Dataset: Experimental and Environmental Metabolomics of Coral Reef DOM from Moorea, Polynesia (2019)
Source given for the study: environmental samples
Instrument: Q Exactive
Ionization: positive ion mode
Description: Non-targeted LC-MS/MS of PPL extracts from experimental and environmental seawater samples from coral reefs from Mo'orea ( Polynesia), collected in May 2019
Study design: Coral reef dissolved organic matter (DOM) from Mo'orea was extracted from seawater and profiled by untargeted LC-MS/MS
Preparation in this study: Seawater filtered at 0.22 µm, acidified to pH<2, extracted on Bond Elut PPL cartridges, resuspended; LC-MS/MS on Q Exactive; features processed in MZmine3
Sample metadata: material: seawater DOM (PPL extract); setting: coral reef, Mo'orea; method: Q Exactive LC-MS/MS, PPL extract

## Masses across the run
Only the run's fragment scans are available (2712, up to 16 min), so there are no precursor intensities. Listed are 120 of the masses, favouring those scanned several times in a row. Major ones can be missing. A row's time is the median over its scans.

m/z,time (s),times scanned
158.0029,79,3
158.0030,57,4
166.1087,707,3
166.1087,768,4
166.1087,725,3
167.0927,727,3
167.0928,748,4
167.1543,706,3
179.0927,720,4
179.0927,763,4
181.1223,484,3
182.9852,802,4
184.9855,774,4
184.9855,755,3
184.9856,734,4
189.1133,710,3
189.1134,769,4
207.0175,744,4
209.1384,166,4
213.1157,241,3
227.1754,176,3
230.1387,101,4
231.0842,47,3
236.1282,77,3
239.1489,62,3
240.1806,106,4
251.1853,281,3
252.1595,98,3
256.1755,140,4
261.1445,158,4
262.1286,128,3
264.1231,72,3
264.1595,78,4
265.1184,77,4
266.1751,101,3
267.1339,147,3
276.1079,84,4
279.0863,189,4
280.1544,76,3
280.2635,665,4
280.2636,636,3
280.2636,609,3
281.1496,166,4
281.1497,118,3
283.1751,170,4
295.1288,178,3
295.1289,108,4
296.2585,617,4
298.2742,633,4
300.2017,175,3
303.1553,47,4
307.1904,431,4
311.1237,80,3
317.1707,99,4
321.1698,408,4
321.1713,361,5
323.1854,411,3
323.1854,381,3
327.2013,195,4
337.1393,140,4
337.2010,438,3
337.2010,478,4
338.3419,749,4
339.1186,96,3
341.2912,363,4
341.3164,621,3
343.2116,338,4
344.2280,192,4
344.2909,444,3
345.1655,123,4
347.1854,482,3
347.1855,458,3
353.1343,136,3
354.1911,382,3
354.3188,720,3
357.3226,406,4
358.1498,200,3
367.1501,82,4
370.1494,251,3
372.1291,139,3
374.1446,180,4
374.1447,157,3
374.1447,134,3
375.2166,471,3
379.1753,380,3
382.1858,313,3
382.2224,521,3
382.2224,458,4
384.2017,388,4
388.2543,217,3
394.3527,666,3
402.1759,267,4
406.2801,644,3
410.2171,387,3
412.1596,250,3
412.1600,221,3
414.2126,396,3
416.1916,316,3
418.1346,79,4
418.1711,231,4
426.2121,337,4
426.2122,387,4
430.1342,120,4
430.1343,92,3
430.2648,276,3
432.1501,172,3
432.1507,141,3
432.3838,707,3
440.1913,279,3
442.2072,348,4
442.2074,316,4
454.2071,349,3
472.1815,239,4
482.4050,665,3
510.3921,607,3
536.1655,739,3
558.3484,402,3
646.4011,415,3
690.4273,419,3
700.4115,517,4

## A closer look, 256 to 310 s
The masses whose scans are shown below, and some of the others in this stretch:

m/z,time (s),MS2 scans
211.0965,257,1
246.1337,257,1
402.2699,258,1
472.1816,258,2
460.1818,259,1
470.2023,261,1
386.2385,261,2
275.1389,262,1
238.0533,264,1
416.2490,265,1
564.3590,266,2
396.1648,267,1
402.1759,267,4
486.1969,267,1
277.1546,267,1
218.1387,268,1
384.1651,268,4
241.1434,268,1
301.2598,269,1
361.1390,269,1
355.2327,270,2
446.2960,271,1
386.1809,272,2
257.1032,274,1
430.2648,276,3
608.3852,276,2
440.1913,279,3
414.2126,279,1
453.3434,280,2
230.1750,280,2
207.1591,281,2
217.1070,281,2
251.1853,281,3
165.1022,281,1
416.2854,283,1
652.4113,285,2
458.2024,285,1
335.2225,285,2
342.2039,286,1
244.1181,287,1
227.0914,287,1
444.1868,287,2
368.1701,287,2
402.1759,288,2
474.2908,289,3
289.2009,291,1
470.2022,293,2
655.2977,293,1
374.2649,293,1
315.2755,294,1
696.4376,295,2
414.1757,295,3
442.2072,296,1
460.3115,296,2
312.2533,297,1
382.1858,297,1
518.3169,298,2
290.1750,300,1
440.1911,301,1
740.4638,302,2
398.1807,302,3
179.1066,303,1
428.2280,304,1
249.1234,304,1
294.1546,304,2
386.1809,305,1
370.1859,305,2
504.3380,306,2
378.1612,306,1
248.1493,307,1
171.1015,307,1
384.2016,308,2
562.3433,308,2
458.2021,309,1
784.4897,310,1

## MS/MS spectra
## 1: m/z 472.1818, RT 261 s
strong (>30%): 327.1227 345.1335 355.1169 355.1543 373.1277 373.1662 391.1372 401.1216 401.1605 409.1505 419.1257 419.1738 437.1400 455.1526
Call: Likely formula C21H26O11 ([M+NH4]+, ion C21H30NO11+).
Fragment ions:
- 327.1227: C19H19O5+
- 345.1335: C19H21O6+
- 355.1169: C20H19O6+
- 373.1277: C20H21O7+
- 409.1505: C20H25O9+ (CH5NO2 lost)

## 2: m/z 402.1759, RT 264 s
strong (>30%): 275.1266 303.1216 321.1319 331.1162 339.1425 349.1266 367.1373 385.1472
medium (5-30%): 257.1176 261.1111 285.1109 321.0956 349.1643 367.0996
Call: Likely formula C18H24O9 ([M+NH4]+, ion C18H28NO9+).

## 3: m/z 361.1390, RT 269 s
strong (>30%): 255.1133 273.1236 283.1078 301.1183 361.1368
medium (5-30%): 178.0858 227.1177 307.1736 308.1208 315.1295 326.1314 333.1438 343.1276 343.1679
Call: Losses from the precursor: H2O to 343.1276, CO to 333.1438, C2H4O2 to 301.1183. Formula candidates: C18H21N2O6+ 0.73. If right, neutral C18H20N2O6, [M+H]+. If C18H21N2O6+: fragments: 333.1438 C17H21N2O5+, 301.1183 C16H17N2O4+, 283.1078 C16H15N2O3+, 273.1236 C15H17N2O3+, 255.1133 C15H15N2O2+, 227.1177 C14H15N2O+, 178.0858 C10H12NO2+.

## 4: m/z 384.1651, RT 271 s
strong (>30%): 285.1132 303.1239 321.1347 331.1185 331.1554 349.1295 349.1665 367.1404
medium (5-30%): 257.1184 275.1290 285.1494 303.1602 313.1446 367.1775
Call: Likely formula C18H22O8 ([M+NH4]+, ion C18H26NO8+).

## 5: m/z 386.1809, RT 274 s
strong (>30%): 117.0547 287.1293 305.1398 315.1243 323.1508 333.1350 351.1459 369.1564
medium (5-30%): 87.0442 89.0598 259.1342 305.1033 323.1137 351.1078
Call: Likely formula C18H24O8 ([M+NH4]+, ion C18H28NO8+).

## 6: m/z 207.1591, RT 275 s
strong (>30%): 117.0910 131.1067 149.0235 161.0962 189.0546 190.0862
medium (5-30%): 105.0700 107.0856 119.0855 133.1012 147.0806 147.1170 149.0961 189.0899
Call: Likely formula C10H22O4 ([M+H]+, ion C10H23O4+).

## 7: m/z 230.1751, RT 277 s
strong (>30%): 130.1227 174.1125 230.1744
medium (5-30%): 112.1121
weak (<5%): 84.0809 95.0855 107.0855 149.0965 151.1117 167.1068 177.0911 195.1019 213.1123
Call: [M+H]+ of C12H23NO3, probably Icaridin, CCC(C)OC(=O)N1CCCCC1CCO.
Fragment ions:
- 112.1121: C7H14N+
- 130.1227: C7H16NO+ from *N1CCCCC1CCO
- 174.1125: C8H16NO3+ from *OC(=O)N1CCCCC1CCO
- 230.1744: precursor
Ranked candidates for C12H23NO3 [M+H]+:
- Icaridin, CCC(C)OC(=O)N1CCCCC1CCO, p=0.81
- none of these, p=0.19

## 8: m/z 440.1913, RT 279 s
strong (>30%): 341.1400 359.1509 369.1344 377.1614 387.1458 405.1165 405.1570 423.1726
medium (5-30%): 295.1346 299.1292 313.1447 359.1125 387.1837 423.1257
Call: Likely formula C21H26O9 ([M+NH4]+, ion C21H30NO9+).

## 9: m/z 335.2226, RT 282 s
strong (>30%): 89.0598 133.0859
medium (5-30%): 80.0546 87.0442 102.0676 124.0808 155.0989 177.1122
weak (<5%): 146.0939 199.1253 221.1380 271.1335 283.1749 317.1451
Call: Likely formula C20H30O4 ([M+H]+, ion C20H31O4+).
Fragment ions:
- 87.0442: C4H7O2+
Ranked candidates for C20H30O4 [M+H]+:
- Prostaglandin J2, CCCCCC(O)C=CC1C(=O)C=CC1CC=CCCCC(=O)O, p=0.28
- none of these, p=0.72

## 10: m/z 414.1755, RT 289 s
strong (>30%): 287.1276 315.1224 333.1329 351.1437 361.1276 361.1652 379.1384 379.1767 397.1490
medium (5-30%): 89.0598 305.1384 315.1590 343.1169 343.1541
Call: Likely formula C19H24O9 ([M+NH4]+, ion C19H28NO9+).
Fragment ions:
- 89.0598: C4H9O2+
- 287.1276: C17H19O4+
- 305.1384: C17H21O5+
- 315.1224: C18H19O5+
- 333.1329: C18H21O6+
- 343.1169: C19H19O6+
- 351.1437: C18H23O7+ (CH5NO2 lost)
- 361.1276: C19H21O7+ (2 H2O + NH3 lost)
- 379.1384: C19H23O8+ (H2O + NH3 lost)
- 397.1490: C19H25O9+ (NH3 lost)

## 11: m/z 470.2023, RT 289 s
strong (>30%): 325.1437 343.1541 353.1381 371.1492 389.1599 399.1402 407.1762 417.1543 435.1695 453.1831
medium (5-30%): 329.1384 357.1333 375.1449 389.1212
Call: Likely formula C22H28O10 ([M+NH4]+, ion C22H32NO10+).
Fragment ions:
- 325.1437: C20H21O4+
- 329.1384: C19H21O5+
- 343.1541: C20H23O5+
- 353.1381: C21H21O5+
- 357.1333: C20H21O6+
- 371.1492: C21H23O6+
- 375.1449: C20H23O7+
- 389.1599: C21H25O7+
- 417.1543: C22H25O8+ (2 H2O + NH3 lost)

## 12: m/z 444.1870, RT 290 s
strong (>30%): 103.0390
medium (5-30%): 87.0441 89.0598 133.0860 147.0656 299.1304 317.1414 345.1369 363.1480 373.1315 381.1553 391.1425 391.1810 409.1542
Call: Likely formula C20H26O10 ([M+NH4]+, ion C20H30NO10+). A better scan would help confirm this.
Fragment ions:
- 87.0441: C4H7O2+
- 89.0598: C4H9O2+
- 103.0390: C4H7O3+
- 133.0860: C6H13O3+
- 147.0656: C6H11O4+
- 381.1553: C19H25O8+ (CH5NO2 lost)

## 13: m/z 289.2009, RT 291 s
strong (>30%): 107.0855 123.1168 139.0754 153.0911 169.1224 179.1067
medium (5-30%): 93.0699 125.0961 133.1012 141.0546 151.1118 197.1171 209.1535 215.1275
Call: Likely formula C15H28O5 ([M+H]+, ion C15H29O5+).
Fragment ions:
- 93.0699: C7H9+
- 107.0855: C8H11+
- 123.1168: C9H15+
- 125.0961: C8H13O+
- 133.1012: C10H13+
- 139.0754: C8H11O2+
- 141.0546: C7H9O3+
- 151.1118: C10H15O+
- 153.0911: C9H13O2+
- 169.1224: C10H17O2+
- 209.1535: C13H21O2+
- 215.1275: C11H19O4+ (C4H10O lost)

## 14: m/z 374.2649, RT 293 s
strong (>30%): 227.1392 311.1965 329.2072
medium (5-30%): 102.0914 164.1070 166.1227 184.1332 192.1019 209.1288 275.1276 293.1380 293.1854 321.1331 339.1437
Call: Losses from the precursor: C2H7N to 329.2072. Formula candidates: C18H36N3O5+ 0.76. If right, neutral C18H35N3O5, [M+H]+. If C18H36N3O5+: fragments: 329.2072 C16H29N2O5+, 311.1965 C16H27N2O4+, 293.1854 C16H25N2O3+, 227.1392 C11H19N2O3+, 192.1019 C11H14NO2+, 184.1332 C10H18NO2+, 166.1227 C10H16NO+, 164.1070 C10H14NO+, 102.0914 C5H12NO+.

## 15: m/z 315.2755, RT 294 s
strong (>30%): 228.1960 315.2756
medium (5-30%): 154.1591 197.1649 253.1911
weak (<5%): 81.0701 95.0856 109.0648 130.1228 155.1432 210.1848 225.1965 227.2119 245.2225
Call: Fragments with one fitting formula: 154.1591 C10H20N+, 130.1228 C7H16NO+, 109.0648 C7H9O+, 95.0856 C7H11+, 81.0701 C6H9+. Formula candidates: C16H35N4O2+ 0.20.

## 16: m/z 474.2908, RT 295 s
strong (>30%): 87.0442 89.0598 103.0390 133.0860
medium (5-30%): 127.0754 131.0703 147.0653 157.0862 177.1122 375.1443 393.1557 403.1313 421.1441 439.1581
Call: Likely formula C20H40O11 ([M+NH4]+, ion C20H44NO11+). A better scan would help confirm this.
Fragment ions:
- 87.0442: C4H7O2+
- 89.0598: C4H9O2+
- 103.0390: C4H7O3+
- 127.0754: C7H11O2+
- 131.0703: C6H11O3+
- 133.0860: C6H13O3+
- 147.0653: C6H11O4+
- 157.0862: C8H13O3+
- 177.1122: C8H17O4+
Ranked candidates for C20H40O11 [M+NH4]+:
- CCOC(=O)COCCOCCOCCOCCOCCOCCOCCOCCO (in silico), p=0.18
- none of these, p=0.82

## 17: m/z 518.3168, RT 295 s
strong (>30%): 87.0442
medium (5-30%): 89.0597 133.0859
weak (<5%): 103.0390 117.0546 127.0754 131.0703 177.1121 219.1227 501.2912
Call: Likely formula C22H44O12 ([M+NH4]+, ion C22H48NO12+). Class: Carboxylic acids and derivatives.
Fragment ions:
- 87.0442: C4H7O2+
- 89.0597: C4H9O2+
- 133.0859: C6H13O3+
Ranked candidates for C22H44O12 [M+NH4]+:
- CC(=O)OCCOCCOCCOCCOCCOCCOCCOCCOCCOCCO (in silico), p=0.21
- COC(=O)CCOCCOCCOCCOCCOCCOCCOCCOCCOCCO, p=0.03
- none of these, p=0.76

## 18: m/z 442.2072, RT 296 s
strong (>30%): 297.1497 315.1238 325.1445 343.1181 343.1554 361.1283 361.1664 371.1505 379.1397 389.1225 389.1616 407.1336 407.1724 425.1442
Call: Likely formula C21H28O9 ([M+NH4]+, ion C21H32NO9+).

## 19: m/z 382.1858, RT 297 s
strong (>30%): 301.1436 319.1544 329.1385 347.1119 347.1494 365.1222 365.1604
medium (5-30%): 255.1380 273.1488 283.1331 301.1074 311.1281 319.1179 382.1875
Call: Ion formula C19H28NO7+; adduct and structure open.
Fragment ions:
- 255.1380: C17H19O2+
- 273.1488: C17H21O3+
- 283.1331: C18H19O3+
- 301.1074: C17H17O5+
- 301.1436: C18H21O4+
- 311.1281: C19H19O4+
- 319.1179: C17H19O6+
- 319.1544: C18H23O5+ (CH5NO2 lost)
- 329.1385: C19H21O5+ (2 H2O + NH3 lost)
- 347.1494: C19H23O6+ (H2O + NH3 lost)
- 365.1604: C19H25O7+ (NH3 lost)
- 382.1875: precursor

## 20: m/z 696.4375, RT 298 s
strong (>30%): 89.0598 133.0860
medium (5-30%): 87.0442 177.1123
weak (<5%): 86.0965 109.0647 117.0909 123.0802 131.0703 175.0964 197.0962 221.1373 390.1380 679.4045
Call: [M+NH4]+ of C30H62O16, probably HO-PEG15-OH, OCCOCCOCCOCCOCCOCCOCCOCCOCCOCCOCCOCCOCCOCCOCCO. Class: Organooxygen compounds.
Fragment ions:
- 87.0442: C4H7O2+
- 89.0598: C4H9O2+ from *CCOCCO
- 131.0703: C6H11O3+
- 133.0860: C6H13O3+ from *CCOCCOCCO
- 177.1123: C8H17O4+ from *CCOCCOCCOCCO
Ranked candidates for C30H62O16 [M+NH4]+:
- HO-PEG15-OH, OCCOCCOCCOCCOCCOCCOCCOCCOCCOCCOCCOCCOCCOCCOCCO, p=0.89
- none of these, p=0.11

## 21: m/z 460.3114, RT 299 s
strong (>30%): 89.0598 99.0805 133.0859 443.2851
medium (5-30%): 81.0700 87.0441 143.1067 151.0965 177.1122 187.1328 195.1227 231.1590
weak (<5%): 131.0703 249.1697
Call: Likely formula C20H42O10 ([M+NH4]+, ion C20H46NO10+). Class: Organooxygen compounds.
Fragment ions:
- 81.0700: C6H9+
- 87.0441: C4H7O2+
- 89.0598: C4H9O2+
- 99.0805: C6H11O+
- 133.0859: C6H13O3+
- 143.1067: C8H15O2+
- 151.0965: C6H15O4+
- 177.1122: C8H17O4+
- 187.1328: C10H19O3+
- 195.1227: C8H19O5+
- 231.1590: C12H23O4+
- 249.1697: C12H25O5+
- 443.2851: C20H43O10+ (NH3 lost)

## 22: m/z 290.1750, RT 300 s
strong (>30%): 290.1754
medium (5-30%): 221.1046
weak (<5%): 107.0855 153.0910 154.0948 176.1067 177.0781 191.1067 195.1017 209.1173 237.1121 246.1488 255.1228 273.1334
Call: Best ion formula, uncertain: C17H24NO3+. Another ion of the same compound would help confirm this.
Fragment ions:
- 153.0910: C9H13O2+
- 176.1067: C11H14NO+
- 209.1173: C12H17O3+ (C5H7N lost)
- 221.1046: C12H15NO3+•
- 246.1488: C15H20NO2+ (C2H4O lost)
- 290.1754: precursor

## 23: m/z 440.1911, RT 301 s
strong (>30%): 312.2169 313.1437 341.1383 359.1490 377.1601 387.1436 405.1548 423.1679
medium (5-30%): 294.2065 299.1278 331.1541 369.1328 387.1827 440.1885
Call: Ion formula C21H30NO9+; adduct and structure open.
Fragment ions:
- 294.2065: C17H28NO3+
- 299.1278: C18H19O4+
- 313.1437: C19H21O4+
- 331.1541: C19H23O5+
- 341.1383: C20H21O5+
- 359.1490: C20H23O6+
- 369.1328: C21H21O6+
- 377.1601: C20H25O7+ (CH5NO2 lost)
- 387.1436: C21H23O7+ (2 H2O + NH3 lost)
- 405.1548: C21H25O8+ (H2O + NH3 lost)
- 440.1885: precursor

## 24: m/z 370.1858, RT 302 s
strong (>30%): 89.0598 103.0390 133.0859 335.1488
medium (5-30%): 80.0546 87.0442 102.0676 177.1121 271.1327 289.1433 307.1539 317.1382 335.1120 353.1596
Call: Likely formula C18H24O7 ([M+NH4]+, ion C18H28NO7+).
Fragment ions:
- 87.0442: C4H7O2+
- 89.0598: C4H9O2+
- 103.0390: C4H7O3+
- 133.0859: C6H13O3+
- 177.1121: C8H17O4+
- 271.1327: C17H19O3+
- 289.1433: C17H21O4+
- 307.1539: C17H23O5+ (CH5NO2 lost)
- 317.1382: C18H21O5+ (2 H2O + NH3 lost)
- 335.1488: C18H23O6+ (H2O + NH3 lost)
- 353.1596: C18H25O7+ (NH3 lost)

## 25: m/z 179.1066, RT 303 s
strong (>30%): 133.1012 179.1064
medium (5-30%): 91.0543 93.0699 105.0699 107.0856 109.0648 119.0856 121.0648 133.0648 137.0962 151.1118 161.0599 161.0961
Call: Ion formula C11H15O2+; adduct and structure open.
Fragment ions:
- 91.0543: C7H7+ (C4H8O2 lost)
- 93.0699: C7H9+ (C4H6O2 lost)
- 105.0699: C8H9+ (C3H6O2 lost)
- 107.0856: C8H11+ (C3H4O2 lost)
- 109.0648: C7H9O+ (C4H6O lost)
- 119.0856: C9H11+ (C2H4O2 lost)
- 121.0648: C8H9O+ (C3H6O lost)
- 133.0648: C9H9O+ (C2H6O lost)
- 133.1012: C10H13+ (CH2O2 lost)
- 137.0962: C9H13O+ (C2H2O lost)
- 151.1118: C10H15O+ (CO lost)
- 161.0961: C11H13O+ (H2O lost)
- 179.1064: precursor

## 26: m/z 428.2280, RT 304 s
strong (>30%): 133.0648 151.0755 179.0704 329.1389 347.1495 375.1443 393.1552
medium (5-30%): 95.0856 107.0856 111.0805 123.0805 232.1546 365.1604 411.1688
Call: Best ion formula, uncertain: C21H34NO8+.
Fragment ions:
- 95.0856: C7H11+
- 107.0856: C8H11+
- 111.0805: C7H11O+
- 123.0805: C8H11O+
- 133.0648: C9H9O+
- 151.0755: C9H11O2+
- 179.0704: C10H11O3+
- 232.1546: C11H22NO4+
- 329.1389: C19H21O5+
- 347.1495: C19H23O6+
- 365.1604: C19H25O7+

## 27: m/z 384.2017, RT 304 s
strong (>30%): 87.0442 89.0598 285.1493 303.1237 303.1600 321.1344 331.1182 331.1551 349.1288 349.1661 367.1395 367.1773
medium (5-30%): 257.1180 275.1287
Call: Likely formula C19H26O7 ([M+NH4]+, ion C19H30NO7+).
Fragment ions:
- 87.0442: C4H7O2+
- 89.0598: C4H9O2+
- 257.1180: C16H17O3+
- 275.1287: C16H19O4+
- 285.1493: C18H21O3+
- 303.1237: C17H19O5+
- 303.1600: C18H23O4+
- 321.1344: C17H21O6+
- 331.1551: C19H23O5+ (2 H2O + NH3 lost)

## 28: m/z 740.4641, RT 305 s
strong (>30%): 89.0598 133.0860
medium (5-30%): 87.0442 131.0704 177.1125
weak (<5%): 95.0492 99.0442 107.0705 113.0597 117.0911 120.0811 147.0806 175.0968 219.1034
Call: [M+NH4]+ of C32H66O17, probably HO-PEG16-OH, OCCOCCOCCOCCOCCOCCOCCOCCOCCOCCOCCOCCOCCOCCOCCOCCO. Class: Organooxygen compounds.
Fragment ions:
- 87.0442: C4H7O2+
- 89.0598: C4H9O2+ from *CCOCCO
- 131.0704: C6H11O3+
- 133.0860: C6H13O3+ from *CCOCCOCCO
- 177.1125: C8H17O4+ from *CCOCCOCCOCCO
Ranked candidates for C32H66O17 [M+NH4]+:
- HO-PEG16-OH, OCCOCCOCCOCCOCCOCCOCCOCCOCCOCCOCCOCCOCCOCCOCCOCCO, p=0.83
- none of these, p=0.17

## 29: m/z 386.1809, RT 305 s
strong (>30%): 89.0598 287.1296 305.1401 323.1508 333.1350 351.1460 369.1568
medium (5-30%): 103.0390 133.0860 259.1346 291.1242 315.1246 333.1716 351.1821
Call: Ion formula C18H28NO8+; adduct and structure open. A better scan would help confirm this.

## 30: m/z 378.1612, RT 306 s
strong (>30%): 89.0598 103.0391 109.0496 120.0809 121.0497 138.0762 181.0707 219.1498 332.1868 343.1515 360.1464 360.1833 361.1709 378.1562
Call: Fragments with one fitting formula: 121.0497 C4H9O4+, 120.0809 C8H10N+, 109.0496 C3H9O4+, 103.0391 C4H7O3+, 89.0598 C4H9O2+.

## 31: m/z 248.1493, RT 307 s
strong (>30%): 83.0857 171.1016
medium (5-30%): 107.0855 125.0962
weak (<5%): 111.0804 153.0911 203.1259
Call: Likely formula C11H18O5 ([M+NH4]+, ion C11H22NO5+).
Fragment ions:
- 83.0857: C6H11+
- 107.0855: C8H11+
- 125.0962: C8H13O+
- 153.0911: C9H13O2+
- 171.1016: C9H15O3+ (C2H7NO2 lost)

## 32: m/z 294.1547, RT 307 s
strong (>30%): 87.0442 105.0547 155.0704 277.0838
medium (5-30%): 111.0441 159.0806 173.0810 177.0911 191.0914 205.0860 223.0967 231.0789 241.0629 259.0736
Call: Tentatively 3R-[3R-(3R-Hydroxybutyryloxy)-butyryloxy)buteric acid, CC(O)CC(=O)OC(C)CC(=O)OC(C)CC(=O)O or a related isomer (C12H20O7, [M+NH4]+).
Fragment ions:
- 87.0442: C4H7O2+
- 105.0547: C4H9O3+
- 111.0441: C6H7O2+
- 155.0704: C8H11O3+
- 159.0806: C11H11O+
- 173.0810: C8H13O4+
- 177.0911: C11H13O2+
- 191.0914: C8H15O5+
- 205.0860: C12H13O3+
- 223.0967: C12H15O4+
Ranked candidates for C12H20O7 [M+NH4]+:
- 3R-[3R-(3R-Hydroxybutyryloxy)-butyryloxy)buteric acid, CC(O)CC(=O)OC(C)CC(=O)OC(C)CC(=O)O, p=0.36
- none of these, p=0.64

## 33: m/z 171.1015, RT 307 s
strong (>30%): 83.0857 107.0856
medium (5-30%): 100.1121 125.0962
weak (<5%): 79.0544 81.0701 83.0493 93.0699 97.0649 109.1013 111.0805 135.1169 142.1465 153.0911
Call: Ion formula C9H15O3+; adduct and structure open. Class: Lactones.
Fragment ions:
- 83.0857: C6H11+ (C3H4O3 lost)
- 107.0856: C8H11+ (CH2O2 + H2O lost)
- 111.0805: C7H11O+ (C2H4O2 lost)
- 125.0962: C8H13O+ (CH2O2 lost)

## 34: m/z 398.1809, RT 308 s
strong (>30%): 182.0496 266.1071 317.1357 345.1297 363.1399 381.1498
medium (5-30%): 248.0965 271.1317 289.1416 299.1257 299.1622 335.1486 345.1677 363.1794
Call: Ion formula C19H28NO8+; adduct and structure open. A better scan would help confirm this. Much of the strong signal is not assigned to this ion.

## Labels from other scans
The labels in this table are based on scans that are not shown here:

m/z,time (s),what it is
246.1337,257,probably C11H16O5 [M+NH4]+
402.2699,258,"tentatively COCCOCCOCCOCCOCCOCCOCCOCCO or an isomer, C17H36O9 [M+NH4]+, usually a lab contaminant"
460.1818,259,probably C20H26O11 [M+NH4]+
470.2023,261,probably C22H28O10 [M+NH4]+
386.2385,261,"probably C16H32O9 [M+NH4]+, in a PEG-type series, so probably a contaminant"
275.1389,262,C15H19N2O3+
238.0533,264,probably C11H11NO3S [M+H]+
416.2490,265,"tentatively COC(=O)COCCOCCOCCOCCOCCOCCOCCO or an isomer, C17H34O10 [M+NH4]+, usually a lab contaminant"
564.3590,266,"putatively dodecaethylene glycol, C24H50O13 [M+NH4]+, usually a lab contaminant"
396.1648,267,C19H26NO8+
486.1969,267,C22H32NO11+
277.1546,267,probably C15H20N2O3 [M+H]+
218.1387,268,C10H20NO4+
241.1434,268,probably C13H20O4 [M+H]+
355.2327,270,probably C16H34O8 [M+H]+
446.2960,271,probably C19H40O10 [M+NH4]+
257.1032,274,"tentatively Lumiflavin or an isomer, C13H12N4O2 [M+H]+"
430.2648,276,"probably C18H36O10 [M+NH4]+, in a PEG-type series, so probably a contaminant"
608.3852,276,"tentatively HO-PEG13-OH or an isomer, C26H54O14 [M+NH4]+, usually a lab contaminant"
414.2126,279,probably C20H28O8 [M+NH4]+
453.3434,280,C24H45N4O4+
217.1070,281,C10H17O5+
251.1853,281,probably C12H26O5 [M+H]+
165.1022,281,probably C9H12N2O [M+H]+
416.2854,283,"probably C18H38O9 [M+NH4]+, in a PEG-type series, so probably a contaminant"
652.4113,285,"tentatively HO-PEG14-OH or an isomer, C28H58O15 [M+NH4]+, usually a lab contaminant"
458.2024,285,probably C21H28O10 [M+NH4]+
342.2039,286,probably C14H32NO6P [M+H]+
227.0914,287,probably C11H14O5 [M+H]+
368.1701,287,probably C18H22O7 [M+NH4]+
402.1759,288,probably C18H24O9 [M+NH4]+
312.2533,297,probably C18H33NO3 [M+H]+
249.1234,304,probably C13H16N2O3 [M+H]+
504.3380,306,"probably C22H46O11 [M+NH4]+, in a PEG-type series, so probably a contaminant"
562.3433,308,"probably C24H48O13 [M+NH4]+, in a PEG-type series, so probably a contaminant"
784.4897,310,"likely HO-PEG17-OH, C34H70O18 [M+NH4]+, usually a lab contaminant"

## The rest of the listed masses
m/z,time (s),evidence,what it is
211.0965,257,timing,probably [M+H-H2O]+ of the molecule that gives 246.1337 (C11H16O5)
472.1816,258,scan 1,probably C21H26O11 [M+NH4]+
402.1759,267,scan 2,probably C18H24O9 [M+NH4]+
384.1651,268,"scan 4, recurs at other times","probably C18H22O8 [M+NH4]+ (perhaps background, or a peak's tail)"
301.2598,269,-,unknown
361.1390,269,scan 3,unknown
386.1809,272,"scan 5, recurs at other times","probably C18H24O8 [M+NH4]+ (perhaps background, or a peak's tail)"
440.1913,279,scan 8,probably C21H26O9 [M+NH4]+
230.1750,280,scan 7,"likely Icaridin, C12H23NO3 [M+H]+"
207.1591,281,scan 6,probably C10H22O4 [M+H]+
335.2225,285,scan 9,probably C20H30O4 [M+H]+
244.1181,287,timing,probably [M+NH4]+ of the molecule that gives 227.0914 (C11H14O5)
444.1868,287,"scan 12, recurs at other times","probably C20H26O10 [M+NH4]+ (perhaps background, or a peak's tail)"
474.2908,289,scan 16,"probably C20H40O11 [M+NH4]+, in a PEG-type series, so probably a contaminant"
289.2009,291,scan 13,probably C15H28O5 [M+H]+
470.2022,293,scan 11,probably C22H28O10 [M+NH4]+
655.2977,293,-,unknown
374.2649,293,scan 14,unknown
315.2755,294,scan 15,unknown
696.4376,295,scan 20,"likely HO-PEG15-OH, C30H62O16 [M+NH4]+, usually a lab contaminant"
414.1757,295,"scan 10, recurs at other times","probably C19H24O9 [M+NH4]+ (perhaps background, or a peak's tail)"
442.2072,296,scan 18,probably C21H28O9 [M+NH4]+
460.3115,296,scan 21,"probably C20H42O10 [M+NH4]+, in a PEG-type series, so probably a contaminant"
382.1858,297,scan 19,C19H28NO7+
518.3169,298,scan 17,"probably C22H44O12 [M+NH4]+, in a PEG-type series, so probably a contaminant"
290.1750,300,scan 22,tentatively C17H24NO3+
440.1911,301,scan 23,C21H30NO9+
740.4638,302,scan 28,"likely HO-PEG16-OH, C32H66O17 [M+NH4]+, usually a lab contaminant"
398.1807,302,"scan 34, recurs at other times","probably C19H28NO8+ (the spectrum may be mixed) (perhaps background, or a peak's tail)"
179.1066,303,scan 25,C11H15O2+
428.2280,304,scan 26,tentatively C21H34NO8+
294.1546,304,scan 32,"tentatively 3R-[3R-(3R-Hydroxybutyryloxy)-butyryloxy)buteric acid or an isomer, C12H20O7 [M+NH4]+"
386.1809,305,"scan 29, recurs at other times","probably C18H28NO8+ (perhaps background, or a peak's tail)"
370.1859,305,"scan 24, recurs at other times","probably C18H24O7 [M+NH4]+ (perhaps background, or a peak's tail)"
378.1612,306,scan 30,unknown
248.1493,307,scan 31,probably C11H18O5 [M+NH4]+
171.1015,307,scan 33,C9H15O3+
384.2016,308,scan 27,probably C19H26O7 [M+NH4]+
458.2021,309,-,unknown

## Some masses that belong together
- At 257 s, 2 masses probably come from one molecule, C11H16O5: 246.1337 [M+NH4]+ and 211.0965 [M+H-H2O]+.
- At 287 s, 2 masses probably come from one molecule, C11H14O5: 227.0914 [M+H]+ and 244.1181 [M+NH4]+.